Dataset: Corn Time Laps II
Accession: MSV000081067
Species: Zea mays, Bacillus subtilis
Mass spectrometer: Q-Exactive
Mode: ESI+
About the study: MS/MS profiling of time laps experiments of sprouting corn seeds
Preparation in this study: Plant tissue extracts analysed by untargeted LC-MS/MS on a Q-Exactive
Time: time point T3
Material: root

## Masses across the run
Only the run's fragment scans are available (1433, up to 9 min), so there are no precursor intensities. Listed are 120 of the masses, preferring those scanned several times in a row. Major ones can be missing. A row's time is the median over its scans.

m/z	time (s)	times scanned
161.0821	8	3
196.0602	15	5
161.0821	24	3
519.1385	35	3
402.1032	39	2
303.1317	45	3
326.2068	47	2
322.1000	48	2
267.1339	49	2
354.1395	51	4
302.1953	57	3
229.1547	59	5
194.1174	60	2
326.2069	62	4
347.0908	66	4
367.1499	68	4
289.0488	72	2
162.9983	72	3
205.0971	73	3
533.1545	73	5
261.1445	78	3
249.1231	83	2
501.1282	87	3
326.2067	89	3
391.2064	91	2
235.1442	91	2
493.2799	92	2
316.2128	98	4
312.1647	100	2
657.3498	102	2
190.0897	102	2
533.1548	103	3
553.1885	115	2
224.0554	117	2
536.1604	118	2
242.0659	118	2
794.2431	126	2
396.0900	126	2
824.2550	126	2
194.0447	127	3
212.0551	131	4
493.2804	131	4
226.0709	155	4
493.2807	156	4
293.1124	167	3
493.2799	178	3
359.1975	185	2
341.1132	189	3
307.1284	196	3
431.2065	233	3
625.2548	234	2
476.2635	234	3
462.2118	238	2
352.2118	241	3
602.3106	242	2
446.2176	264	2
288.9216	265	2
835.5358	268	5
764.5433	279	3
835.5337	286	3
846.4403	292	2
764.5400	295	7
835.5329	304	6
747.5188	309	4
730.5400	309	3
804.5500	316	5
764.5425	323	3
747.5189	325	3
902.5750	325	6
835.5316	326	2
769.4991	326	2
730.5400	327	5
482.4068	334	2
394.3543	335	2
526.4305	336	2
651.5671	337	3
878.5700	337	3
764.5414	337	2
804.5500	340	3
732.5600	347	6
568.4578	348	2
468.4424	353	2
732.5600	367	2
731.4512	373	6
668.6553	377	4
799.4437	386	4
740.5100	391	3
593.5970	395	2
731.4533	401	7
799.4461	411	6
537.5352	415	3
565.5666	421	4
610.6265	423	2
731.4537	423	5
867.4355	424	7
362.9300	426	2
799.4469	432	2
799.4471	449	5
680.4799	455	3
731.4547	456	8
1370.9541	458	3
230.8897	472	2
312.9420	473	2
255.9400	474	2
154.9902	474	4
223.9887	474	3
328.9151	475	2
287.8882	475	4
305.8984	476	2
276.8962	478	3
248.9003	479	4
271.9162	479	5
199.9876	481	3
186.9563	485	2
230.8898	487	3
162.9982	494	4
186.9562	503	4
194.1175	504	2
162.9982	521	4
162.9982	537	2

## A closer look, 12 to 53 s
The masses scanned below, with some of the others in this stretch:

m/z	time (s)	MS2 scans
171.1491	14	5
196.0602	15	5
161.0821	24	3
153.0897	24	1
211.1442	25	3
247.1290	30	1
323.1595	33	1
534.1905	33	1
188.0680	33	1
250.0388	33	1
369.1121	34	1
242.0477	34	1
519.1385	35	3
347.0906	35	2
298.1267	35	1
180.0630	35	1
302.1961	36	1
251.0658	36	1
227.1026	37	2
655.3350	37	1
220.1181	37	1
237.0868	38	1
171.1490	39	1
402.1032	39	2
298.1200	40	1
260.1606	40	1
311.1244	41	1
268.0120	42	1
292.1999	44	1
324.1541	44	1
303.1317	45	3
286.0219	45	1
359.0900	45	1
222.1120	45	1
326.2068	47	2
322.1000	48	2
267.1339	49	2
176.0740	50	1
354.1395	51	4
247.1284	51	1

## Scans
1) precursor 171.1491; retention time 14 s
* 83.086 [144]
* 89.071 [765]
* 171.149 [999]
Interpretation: Ion C9H19N2O+, likely [M+H]+ of C9H18N2O; structure open.
Possible structures for C9H18N2O [M+H]+ (probability): 2-amino-N-cyclohexylpropanamide, CC(N)C(=O)NC1CCCCC1, p=0.04; 2-(methylamino)-N-(1-methylcyclopentyl)acetamide, CNCC(=O)NC1(C)CCCC1, p=0.04; 1-Cyclohexyl-3-ethylurea, CCNC(=O)NC1CCCCC1, p=0.04; not listed, p=0.88
Fragment ions: 171.149 = precursor; 89.071 = C3H9N2O+ loss of C6H10; 83.086 = C6H11+ loss of C3H8N2O

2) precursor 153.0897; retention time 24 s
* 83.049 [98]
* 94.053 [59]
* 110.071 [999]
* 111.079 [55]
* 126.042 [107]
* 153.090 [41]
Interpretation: Ion C9H13O2+, likely [M+H]+ of C9H12O2; structure open.

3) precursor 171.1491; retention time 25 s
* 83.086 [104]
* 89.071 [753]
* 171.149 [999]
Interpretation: Ion C9H19N2O+, likely [M+H]+ of C9H18N2O; structure open.
Possible structures for C9H18N2O [M+H]+ (probability): 2-amino-N-cyclohexylpropanamide, CC(N)C(=O)NC1CCCCC1, p=0.04; 2-(methylamino)-N-(1-methylcyclopentyl)acetamide, CNCC(=O)NC1(C)CCCC1, p=0.04; 1-Cyclohexyl-3-ethylurea, CCNC(=O)NC1CCCCC1, p=0.04; not listed, p=0.88
Fragment ions: 171.149 = precursor; 89.071 = C3H9N2O+ loss of C6H10; 83.086 = C6H11+ loss of C3H8N2O

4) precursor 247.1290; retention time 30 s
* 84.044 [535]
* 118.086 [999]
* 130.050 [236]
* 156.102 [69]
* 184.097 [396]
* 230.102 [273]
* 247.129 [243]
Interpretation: [M+H]+ of C10H18N2O5, probably gamma-glutamylvaline, CC(C)C(NC(=O)CCC(N)C(=O)O)C(=O)O. Likely class: Carboxylic acids and derivatives.
Possible structures for C10H18N2O5 [M+H]+ (probability): gamma-glutamylvaline, CC(C)C(NC(=O)CCC(N)C(=O)O)C(=O)O, p=0.72; 2-amino-5-[[(1S)-1-carboxybutyl]amino]-5-oxopentanoic acid, CCCC(NC(=O)CCC(N)C(=O)O)C(=O)O, p=0.08; not listed, p=0.20
Fragment ions: 247.129 = precursor; 230.102 = C10H16NO5+ loss of NH3; 184.097 = C9H14NO3+ loss of CH5NO2; 156.102 = C8H14NO2+ loss of C2H5NO3; 130.050 = C5H8NO3+ from *C(=O)CCC(N)C(=O)O; 118.086 = C5H12NO2+ from *NC(C(=O)O)C(C)C; 84.044 = C4H6NO+

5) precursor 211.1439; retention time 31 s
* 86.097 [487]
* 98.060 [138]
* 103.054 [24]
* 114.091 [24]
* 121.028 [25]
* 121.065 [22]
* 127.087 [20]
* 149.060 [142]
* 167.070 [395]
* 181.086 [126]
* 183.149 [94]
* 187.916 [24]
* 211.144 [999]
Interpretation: Tentatively Cyclo(proline-leucine), CC(C)CC1NC(=O)C2CCCN2C1=O or a related isomer (C11H18N2O2, [M+H]+). Likely class: Carboxylic acids and derivatives.
Fragment ions: 211.144 = precursor; 183.149 = C10H19N2O+ loss of CO; 127.087 = C6H11N2O+ loss of C5H8O; 121.065 = C8H9O+ loss of C3H10N2O; 114.091 = C6H12NO+ loss of C5H7NO; 103.054 = C8H7+; 98.060 = C5H8NO+; 86.097 = C5H12N+

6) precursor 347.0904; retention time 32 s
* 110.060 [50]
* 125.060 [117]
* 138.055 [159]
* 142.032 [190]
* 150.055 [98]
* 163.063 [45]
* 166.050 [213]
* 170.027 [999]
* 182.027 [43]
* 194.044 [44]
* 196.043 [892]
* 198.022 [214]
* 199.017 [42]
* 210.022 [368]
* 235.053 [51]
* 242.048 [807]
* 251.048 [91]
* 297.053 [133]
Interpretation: Ion C13H19N2O7S+, likely [M+H]+ of C13H18N2O7S; structure open.
Fragment ions: 297.053 = C12H13N2O5S+; 251.048 = C11H11N2O3S+; 242.048 = C10H12NO4S+; 235.053 = C11H11N2O2S+; 210.022 = C9H8NO3S+; 199.017 = C7H7N2O3S+; 198.022 = C8H8NO3S+; 196.043 = C9H10NO2S+; 194.044 = C9H8NO4+; 182.027 = C8H8NO2S+; 170.027 = C7H8NO2S+; 166.050 = C8H8NO3+; 150.055 = C8H8NO2+; 142.032 = C6H8NOS+; 138.055 = C7H8NO2+; 125.060 = C7H9O2+; 110.060 = C6H8NO+

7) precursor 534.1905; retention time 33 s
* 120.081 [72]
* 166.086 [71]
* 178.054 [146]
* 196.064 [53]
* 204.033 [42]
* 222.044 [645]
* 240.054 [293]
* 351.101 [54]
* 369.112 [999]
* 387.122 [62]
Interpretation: By mass alone: 120.081 C8H10N+. Ranked ion formulas (unconfirmed): C25H32N3O8S+ 0.10. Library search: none.

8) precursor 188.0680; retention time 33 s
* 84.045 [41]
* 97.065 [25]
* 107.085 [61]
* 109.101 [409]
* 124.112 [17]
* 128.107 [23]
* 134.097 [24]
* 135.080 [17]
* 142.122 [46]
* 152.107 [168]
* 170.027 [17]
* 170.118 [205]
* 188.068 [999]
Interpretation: Ion formula C9H11NNaO2+; adduct and structure open. This ion alone may not settle the call.

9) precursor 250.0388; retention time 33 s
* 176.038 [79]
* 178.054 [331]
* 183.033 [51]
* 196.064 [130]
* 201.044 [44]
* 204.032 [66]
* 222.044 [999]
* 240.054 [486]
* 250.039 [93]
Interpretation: Reads as calcium adduct ion (CaC10H12NO4+).

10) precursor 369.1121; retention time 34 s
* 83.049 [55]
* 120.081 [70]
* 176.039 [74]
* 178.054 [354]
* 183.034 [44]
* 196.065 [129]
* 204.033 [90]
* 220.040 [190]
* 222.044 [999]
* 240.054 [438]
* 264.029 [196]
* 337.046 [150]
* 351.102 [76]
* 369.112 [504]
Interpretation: By mass alone: 120.081 C8H10N+, 83.049 C5H7O+. No confident formula. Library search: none.

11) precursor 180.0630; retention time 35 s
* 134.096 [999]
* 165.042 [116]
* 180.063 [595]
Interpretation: Ion formula C7H11NNaO3+; adduct and structure open. This ion alone may not settle the call. Much of the strong signal is not assigned to this ion.

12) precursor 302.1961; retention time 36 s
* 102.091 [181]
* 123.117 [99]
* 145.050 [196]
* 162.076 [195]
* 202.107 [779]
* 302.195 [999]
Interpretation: [M+H]+ of C15H27NO5, probably CC1(C)CC(O)CC(C)(C)N1CCOC(=O)CCC(=O)O.
Possible structures for C15H27NO5 [M+H]+ (probability): CC1(C)CC(O)CC(C)(C)N1CCOC(=O)CCC(=O)O, p=0.73; not listed, p=0.27
Fragment ions: 302.195 = precursor; 202.107 = C9H16NO4+; 162.076 = C6H12NO4+; 145.050 = C6H9O4+ from *CCOC(=O)CCC(=O)O; 123.117 = C9H15+; 102.091 = C5H12NO+

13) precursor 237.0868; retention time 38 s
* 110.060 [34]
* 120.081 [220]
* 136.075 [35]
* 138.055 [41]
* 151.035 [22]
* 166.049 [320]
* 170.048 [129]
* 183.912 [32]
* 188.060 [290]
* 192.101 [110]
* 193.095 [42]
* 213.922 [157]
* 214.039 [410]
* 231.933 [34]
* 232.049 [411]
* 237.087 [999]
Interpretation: Ion formula C11H13N2O4+; adduct and structure open. This scan alone may not settle the call.

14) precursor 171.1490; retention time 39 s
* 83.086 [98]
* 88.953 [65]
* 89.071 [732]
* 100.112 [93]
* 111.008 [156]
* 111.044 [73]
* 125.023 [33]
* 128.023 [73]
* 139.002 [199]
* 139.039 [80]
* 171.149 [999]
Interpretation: Ion C9H19N2O+, likely [M+H]+ of C9H18N2O; structure open. This scan alone may not settle the call.
Possible structures for C9H18N2O [M+H]+ (probability): 2-amino-N-cyclohexylpropanamide, CC(N)C(=O)NC1CCCCC1, p=0.07; 1-Cyclohexyl-3-ethylurea, CCNC(=O)NC1CCCCC1, p=0.03; not listed, p=0.90
Fragment ions: 171.149 = precursor; 100.112 = C6H14N+ loss of C3H5NO; 89.071 = C3H9N2O+ loss of C6H10; 83.086 = C6H11+ loss of C3H8N2O

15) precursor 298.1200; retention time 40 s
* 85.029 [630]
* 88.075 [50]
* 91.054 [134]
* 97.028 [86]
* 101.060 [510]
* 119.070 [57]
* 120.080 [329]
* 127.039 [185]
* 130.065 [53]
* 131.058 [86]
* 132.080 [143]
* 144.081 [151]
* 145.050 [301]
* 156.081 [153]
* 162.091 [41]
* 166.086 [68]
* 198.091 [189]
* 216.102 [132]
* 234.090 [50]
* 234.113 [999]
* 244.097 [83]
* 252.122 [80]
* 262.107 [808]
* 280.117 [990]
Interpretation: By mass alone: 156.081 C11H10N+, 144.081 C10H10N+, 132.080 C9H10N+, 130.065 C9H8N+, 120.080 C8H10N+, 119.070 C5H11O3+, 101.060 C5H9O2+, 97.028 C5H5O2+, 91.054 C7H7+, 85.029 C4H5O2+. Often a marker: 120.080 (phenylalanine immonium); isomers are possible. No confident formula. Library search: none.

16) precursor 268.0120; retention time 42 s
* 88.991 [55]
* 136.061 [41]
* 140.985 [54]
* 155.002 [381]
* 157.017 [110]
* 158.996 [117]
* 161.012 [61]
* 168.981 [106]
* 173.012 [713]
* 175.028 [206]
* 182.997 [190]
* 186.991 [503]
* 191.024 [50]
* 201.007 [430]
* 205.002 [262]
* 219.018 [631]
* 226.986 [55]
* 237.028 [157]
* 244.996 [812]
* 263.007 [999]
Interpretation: Likely metal adduct ion.

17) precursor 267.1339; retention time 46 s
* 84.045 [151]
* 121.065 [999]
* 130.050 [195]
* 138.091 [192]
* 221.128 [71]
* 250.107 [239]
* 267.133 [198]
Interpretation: [M+H]+ of C13H18N2O4, probably gamma-glutamyltyramine, NC(CCC(=O)NCCc1ccc(O)cc1)C(=O)O. Likely class: Carboxylic acids and derivatives.
Possible structures for C13H18N2O4 [M+H]+ (probability): gamma-glutamyltyramine, NC(CCC(=O)NCCc1ccc(O)cc1)C(=O)O, p=0.72; NC(=O)CCC(NCCc1ccc(O)cc1)C(=O)O, p=0.03; not listed, p=0.25
Fragment ions: 267.133 = precursor; 250.107 = C13H16NO4+ loss of NH3; 221.128 = C12H17N2O2+ loss of CH2O2; 138.091 = C8H12NO+ from *NCCc1ccc(O)cc1; 130.050 = C5H8NO3+ from *C(=O)CCC(N)C(=O)O; 121.065 = C8H9O+ from *CCc1ccc(O)cc1; 84.045 = C4H6NO+

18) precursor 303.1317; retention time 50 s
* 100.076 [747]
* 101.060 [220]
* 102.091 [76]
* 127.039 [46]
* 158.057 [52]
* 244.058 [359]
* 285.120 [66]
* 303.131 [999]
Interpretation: Best ion formula, uncertain: C14H20N2NaO4+. This scan alone may not settle the call.
Fragment ions: 303.131 = precursor; 285.120 = C14H18N2NaO3+ loss of H2O; 244.058 = C11H11NNaO4+ loss of C3H9N; 158.057 = C8H9NNaO+; 127.039 = C6H7O3+; 102.091 = C5H12NO+; 101.060 = C5H9O2+; 100.076 = C5H10NO+

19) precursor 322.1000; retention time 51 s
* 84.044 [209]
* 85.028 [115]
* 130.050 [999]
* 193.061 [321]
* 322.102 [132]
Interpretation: By mass alone: 130.050 C5H8NO3+, 85.028 C4H5O2+, 84.044 C4H6NO+. Often a marker: 84.044 (glutamate or glutamine fragment); isomers are possible. No confident formula. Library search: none.

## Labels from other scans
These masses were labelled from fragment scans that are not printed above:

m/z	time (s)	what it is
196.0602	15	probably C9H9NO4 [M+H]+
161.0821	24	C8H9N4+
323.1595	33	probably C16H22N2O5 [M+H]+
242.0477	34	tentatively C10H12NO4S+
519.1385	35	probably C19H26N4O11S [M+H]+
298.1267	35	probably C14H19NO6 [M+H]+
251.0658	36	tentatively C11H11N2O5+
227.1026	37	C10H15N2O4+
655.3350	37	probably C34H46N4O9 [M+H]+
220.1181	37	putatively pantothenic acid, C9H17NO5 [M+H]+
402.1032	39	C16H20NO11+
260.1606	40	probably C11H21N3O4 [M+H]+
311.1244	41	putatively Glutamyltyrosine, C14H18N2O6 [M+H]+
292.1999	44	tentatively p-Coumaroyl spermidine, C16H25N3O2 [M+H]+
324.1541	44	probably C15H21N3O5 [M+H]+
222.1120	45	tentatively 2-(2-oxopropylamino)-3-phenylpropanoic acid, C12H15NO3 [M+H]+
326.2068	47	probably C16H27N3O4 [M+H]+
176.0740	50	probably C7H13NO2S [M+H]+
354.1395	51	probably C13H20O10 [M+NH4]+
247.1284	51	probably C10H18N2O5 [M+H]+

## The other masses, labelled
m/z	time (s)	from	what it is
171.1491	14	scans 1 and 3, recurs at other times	probably C9H18N2O [M+H]+ (perhaps background, or a peak's tail)
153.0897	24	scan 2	probably C9H12O2 [M+H]+
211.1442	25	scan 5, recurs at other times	tentatively Cyclo(proline-leucine) or an isomer, C11H18N2O2 [M+H]+ (perhaps background, or a peak's tail)
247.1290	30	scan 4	likely gamma-glutamylvaline, C10H18N2O5 [M+H]+
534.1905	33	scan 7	unknown
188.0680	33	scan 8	probably C9H11NNaO2+
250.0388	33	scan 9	probably a calcium adduct ion
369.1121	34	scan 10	unknown
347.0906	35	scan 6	probably C13H18N2O7S [M+H]+
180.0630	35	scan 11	probably C7H11NNaO3+ (the spectrum may be mixed)
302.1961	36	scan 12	likely CC1(C)CC(O)CC(C)(C)N1CCOC(=O)CCC(=O)O, C15H27NO5 [M+H]+, usually a lab contaminant
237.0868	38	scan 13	probably C11H13N2O4+
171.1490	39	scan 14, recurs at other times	probably C9H18N2O [M+H]+ (perhaps background, or a peak's tail)
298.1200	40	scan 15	unknown
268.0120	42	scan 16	probably a metal adduct ion
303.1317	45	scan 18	tentatively C14H20N2NaO4+
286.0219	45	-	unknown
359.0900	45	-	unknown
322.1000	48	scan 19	unknown
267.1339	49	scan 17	likely gamma-glutamyltyramine, C13H18N2O4 [M+H]+